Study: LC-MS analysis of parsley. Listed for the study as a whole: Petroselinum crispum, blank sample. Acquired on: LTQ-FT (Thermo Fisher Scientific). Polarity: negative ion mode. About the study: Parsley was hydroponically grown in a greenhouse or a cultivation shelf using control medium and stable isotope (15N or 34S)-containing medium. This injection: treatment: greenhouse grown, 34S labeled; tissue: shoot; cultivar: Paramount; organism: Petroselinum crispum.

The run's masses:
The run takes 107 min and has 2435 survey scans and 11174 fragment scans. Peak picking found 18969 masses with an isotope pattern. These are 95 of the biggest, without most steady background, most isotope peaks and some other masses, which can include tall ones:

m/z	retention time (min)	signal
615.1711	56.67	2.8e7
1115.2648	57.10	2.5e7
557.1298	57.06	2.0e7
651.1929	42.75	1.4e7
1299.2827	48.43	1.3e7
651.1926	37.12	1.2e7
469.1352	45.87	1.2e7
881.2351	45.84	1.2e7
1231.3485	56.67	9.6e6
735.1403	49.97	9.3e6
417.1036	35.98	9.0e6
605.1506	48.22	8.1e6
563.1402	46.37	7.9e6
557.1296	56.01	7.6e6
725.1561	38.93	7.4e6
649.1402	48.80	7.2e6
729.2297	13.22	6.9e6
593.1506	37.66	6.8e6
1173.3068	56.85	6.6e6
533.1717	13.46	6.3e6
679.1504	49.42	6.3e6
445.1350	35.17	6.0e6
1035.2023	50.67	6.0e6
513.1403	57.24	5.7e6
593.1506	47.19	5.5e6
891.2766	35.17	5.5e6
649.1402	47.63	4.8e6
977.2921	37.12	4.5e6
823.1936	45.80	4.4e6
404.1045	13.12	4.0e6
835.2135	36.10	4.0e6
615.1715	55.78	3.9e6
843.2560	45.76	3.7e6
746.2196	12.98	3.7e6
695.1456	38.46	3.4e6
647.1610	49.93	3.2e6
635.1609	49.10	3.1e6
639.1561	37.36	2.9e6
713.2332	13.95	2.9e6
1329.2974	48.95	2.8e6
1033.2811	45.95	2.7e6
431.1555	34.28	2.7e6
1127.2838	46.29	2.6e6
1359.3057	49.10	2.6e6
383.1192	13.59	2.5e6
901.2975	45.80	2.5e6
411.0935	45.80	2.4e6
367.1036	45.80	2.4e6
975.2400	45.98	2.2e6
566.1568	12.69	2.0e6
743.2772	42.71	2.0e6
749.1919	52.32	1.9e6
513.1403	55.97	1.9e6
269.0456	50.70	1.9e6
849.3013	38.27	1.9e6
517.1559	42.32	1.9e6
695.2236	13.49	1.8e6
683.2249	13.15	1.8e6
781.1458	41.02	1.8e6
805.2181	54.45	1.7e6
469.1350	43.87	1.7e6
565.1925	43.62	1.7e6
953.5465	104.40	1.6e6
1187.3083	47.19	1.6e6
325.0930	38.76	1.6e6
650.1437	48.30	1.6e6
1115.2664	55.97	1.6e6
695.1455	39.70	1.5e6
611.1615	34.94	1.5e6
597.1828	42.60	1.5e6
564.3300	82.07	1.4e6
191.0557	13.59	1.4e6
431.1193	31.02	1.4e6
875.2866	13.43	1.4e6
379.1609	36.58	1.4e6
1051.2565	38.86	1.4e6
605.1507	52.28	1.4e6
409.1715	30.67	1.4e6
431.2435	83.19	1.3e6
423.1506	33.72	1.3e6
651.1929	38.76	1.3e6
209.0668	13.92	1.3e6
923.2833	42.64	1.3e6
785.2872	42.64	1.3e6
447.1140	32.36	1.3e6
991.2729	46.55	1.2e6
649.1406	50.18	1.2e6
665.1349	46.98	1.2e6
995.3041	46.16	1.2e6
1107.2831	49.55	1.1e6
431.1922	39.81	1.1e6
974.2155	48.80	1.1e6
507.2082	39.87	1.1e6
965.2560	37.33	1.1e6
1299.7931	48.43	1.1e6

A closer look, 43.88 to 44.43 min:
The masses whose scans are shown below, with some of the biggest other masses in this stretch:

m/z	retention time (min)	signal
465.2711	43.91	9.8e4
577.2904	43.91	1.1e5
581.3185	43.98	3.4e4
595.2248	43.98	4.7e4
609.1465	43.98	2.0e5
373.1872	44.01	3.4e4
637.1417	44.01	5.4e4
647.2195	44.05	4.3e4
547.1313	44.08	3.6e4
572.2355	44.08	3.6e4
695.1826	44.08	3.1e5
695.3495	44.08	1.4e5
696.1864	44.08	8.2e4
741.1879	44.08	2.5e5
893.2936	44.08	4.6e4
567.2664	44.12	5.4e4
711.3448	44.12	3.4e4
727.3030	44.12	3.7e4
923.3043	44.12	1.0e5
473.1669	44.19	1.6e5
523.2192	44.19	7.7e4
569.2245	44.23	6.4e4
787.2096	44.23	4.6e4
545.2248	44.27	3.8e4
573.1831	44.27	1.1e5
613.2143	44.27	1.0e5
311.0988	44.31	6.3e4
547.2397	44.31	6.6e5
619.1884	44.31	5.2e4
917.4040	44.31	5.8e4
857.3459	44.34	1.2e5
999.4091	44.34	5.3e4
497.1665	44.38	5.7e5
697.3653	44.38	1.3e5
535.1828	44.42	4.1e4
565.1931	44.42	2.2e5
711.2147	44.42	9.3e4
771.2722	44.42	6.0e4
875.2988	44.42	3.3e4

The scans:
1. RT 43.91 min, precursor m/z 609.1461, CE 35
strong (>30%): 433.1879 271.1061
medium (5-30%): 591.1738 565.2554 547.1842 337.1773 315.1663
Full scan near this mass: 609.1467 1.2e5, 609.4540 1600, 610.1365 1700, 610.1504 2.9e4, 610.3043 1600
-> The ion is C27H29O16-. This scan alone may not settle the call.

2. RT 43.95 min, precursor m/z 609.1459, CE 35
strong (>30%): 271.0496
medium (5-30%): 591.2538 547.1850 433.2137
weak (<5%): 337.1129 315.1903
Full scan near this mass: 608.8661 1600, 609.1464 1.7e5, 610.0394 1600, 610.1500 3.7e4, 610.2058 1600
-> The ion is C27H29O16-. This scan alone may not settle the call. Some main peaks are unassigned, so the spectrum may be mixed.

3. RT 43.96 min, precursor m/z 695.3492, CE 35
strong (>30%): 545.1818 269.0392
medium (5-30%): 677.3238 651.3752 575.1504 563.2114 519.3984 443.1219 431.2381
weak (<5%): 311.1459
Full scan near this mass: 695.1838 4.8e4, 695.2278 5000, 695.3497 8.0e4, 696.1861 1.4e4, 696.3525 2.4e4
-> Ranked ion formulas (unconfirmed): C43H49F2N2O2S-, score 0.26. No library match.

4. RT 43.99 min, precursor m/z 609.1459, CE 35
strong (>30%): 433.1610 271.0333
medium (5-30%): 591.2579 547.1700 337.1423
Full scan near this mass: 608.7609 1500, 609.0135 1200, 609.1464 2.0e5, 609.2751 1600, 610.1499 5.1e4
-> The ion is C27H29O16-. This scan alone may not settle the call.

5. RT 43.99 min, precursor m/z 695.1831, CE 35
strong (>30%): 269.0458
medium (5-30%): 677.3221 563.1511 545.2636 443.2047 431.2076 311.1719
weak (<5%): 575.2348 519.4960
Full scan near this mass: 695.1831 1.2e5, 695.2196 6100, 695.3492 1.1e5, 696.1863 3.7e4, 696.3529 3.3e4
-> Tentative composition C31H35O18-. This ion alone may not settle the call. The spectrum may be mixed.
Peaks:
431.2076 C24H31O7-
269.0458 C15H9O5-

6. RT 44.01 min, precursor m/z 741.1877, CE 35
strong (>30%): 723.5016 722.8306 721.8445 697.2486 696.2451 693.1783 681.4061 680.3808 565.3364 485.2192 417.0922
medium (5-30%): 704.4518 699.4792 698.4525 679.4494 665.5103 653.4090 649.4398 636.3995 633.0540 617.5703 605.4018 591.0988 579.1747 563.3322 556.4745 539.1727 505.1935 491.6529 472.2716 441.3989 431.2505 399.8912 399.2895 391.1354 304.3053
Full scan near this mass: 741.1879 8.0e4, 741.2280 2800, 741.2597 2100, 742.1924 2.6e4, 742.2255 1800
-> Tentative composition C32H37O20-. Some main peaks are unassigned, so the spectrum may be mixed.

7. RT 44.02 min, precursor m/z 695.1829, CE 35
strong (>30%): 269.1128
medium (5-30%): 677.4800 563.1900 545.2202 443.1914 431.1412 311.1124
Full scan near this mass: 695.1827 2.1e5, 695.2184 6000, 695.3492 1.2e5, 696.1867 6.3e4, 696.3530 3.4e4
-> Tentative composition C31H35O18-. This ion alone may not settle the call. Some main peaks are unassigned, so the spectrum may be mixed.

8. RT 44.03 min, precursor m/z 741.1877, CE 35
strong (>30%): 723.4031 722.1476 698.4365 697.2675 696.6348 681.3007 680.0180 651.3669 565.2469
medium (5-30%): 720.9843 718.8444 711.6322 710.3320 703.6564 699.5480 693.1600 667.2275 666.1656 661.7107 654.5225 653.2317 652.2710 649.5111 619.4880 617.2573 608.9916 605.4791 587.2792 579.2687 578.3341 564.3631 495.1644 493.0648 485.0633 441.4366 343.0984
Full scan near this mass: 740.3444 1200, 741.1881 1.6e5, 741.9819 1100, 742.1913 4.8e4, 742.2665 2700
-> Tentative composition C32H37O20-. This scan alone may not settle the call. Some main peaks are unassigned, so the spectrum may be mixed.

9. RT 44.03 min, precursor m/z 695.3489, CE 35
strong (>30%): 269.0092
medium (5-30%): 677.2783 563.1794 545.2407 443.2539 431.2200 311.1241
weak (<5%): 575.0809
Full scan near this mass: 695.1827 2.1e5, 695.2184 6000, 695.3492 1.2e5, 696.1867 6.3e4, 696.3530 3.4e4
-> Ranked ion formulas (unconfirmed): C40H50F3N2O3S-, score 0.14. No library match. The spectrum may be mixed.

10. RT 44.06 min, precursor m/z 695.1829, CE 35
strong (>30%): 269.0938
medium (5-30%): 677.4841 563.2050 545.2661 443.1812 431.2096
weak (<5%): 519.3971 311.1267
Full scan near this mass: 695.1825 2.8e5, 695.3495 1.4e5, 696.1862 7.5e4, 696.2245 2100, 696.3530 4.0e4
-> Tentative composition C31H35O18-. This ion alone may not settle the call. Some main peaks are unassigned, so the spectrum may be mixed.

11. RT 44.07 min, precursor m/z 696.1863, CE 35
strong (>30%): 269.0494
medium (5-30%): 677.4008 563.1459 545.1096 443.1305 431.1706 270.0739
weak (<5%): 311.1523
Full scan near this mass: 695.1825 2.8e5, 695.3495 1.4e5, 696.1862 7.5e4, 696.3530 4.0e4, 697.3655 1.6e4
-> Tentative composition C31H35O18-. The selected precursor is its M+1 isotope peak.

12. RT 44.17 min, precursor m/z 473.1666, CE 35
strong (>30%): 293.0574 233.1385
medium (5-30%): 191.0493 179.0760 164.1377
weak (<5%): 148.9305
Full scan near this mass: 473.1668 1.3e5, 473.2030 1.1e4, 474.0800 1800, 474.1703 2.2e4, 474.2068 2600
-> Tentative composition C21H29O12-. This scan alone may not settle the call. Some main peaks are unassigned, so the spectrum may be mixed.

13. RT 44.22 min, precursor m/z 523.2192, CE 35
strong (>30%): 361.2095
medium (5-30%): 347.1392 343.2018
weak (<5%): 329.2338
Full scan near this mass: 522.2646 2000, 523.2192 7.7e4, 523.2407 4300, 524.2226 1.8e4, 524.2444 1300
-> Ranked ion formulas (unconfirmed): C27H31N4O7-, score 0.20. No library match.

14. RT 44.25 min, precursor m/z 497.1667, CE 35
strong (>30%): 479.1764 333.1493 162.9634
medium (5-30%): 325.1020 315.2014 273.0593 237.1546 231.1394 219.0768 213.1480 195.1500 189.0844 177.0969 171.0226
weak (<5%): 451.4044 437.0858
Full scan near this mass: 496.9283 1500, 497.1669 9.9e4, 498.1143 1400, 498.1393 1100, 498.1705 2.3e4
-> The ion is C23H29O12-. This scan alone may not settle the call. Some main peaks are unassigned, so the spectrum may be mixed.

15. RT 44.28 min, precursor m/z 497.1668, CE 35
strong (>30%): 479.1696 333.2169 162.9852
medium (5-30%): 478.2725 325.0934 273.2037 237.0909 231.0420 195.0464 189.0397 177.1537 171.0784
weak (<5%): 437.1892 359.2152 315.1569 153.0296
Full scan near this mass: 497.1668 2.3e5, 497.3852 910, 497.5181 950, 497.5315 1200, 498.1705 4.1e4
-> The ion is C23H29O12-. This scan alone may not settle the call. Some main peaks are unassigned, so the spectrum may be mixed.

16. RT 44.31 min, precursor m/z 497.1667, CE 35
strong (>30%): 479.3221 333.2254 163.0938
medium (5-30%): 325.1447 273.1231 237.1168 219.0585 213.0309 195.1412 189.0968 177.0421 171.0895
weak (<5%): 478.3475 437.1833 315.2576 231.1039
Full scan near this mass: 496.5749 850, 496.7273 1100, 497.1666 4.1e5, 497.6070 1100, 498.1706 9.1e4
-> The ion is C23H29O12-. This scan alone may not settle the call. Some main peaks are unassigned, so the spectrum may be mixed.

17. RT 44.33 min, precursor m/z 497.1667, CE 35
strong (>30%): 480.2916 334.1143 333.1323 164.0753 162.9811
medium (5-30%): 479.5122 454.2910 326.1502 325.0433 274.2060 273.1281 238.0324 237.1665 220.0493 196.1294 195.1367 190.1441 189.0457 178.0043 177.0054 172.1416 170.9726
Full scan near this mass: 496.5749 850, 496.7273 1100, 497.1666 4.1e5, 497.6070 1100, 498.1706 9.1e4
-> The ion is C23H29O12-. This scan alone may not settle the call. Some main peaks are unassigned, so the spectrum may be mixed.

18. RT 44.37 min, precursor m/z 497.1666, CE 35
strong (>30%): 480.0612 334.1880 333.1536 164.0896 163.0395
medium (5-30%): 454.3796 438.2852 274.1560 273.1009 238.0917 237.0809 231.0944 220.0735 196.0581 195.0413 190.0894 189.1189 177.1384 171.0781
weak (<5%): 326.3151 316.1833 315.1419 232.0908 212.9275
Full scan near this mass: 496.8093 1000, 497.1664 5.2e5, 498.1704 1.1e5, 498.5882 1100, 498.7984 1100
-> The ion is C23H29O12-. This scan alone may not settle the call. Some main peaks are unassigned, so the spectrum may be mixed.

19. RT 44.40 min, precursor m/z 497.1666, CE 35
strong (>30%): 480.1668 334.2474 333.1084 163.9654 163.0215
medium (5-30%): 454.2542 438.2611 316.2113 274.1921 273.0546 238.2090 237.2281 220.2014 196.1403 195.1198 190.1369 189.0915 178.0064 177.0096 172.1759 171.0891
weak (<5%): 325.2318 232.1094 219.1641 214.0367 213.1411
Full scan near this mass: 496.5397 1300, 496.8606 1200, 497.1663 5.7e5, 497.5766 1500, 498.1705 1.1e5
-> The ion is C23H29O12-. This scan alone may not settle the call. Some main peaks are unassigned, so the spectrum may be mixed.

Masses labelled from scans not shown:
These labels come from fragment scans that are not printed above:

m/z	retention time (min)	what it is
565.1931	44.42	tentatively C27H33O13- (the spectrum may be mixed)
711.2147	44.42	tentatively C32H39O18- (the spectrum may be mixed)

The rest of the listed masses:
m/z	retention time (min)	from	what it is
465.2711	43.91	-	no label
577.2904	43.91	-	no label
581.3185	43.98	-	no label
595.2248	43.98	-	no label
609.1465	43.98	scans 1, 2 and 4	probably C27H29O16-
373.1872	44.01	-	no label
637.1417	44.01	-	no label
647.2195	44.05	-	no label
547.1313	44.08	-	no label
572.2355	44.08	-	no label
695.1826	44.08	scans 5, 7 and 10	tentatively C31H35O18- (the spectrum may be mixed)
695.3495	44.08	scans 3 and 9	no label
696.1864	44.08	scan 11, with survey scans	probably an isotope peak of 695.1826
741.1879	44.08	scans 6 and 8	tentatively C32H37O20- (the spectrum may be mixed)
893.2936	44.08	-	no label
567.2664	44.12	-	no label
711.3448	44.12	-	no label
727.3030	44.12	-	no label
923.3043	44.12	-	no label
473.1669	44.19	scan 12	tentatively C21H29O12- (the spectrum may be mixed)
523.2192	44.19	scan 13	no label
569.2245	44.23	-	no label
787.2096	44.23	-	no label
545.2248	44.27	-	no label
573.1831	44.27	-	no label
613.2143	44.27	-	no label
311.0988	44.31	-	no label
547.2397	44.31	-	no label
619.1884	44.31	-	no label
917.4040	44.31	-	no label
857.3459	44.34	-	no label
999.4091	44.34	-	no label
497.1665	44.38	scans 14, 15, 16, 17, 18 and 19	probably C23H29O12- (the spectrum may be mixed)
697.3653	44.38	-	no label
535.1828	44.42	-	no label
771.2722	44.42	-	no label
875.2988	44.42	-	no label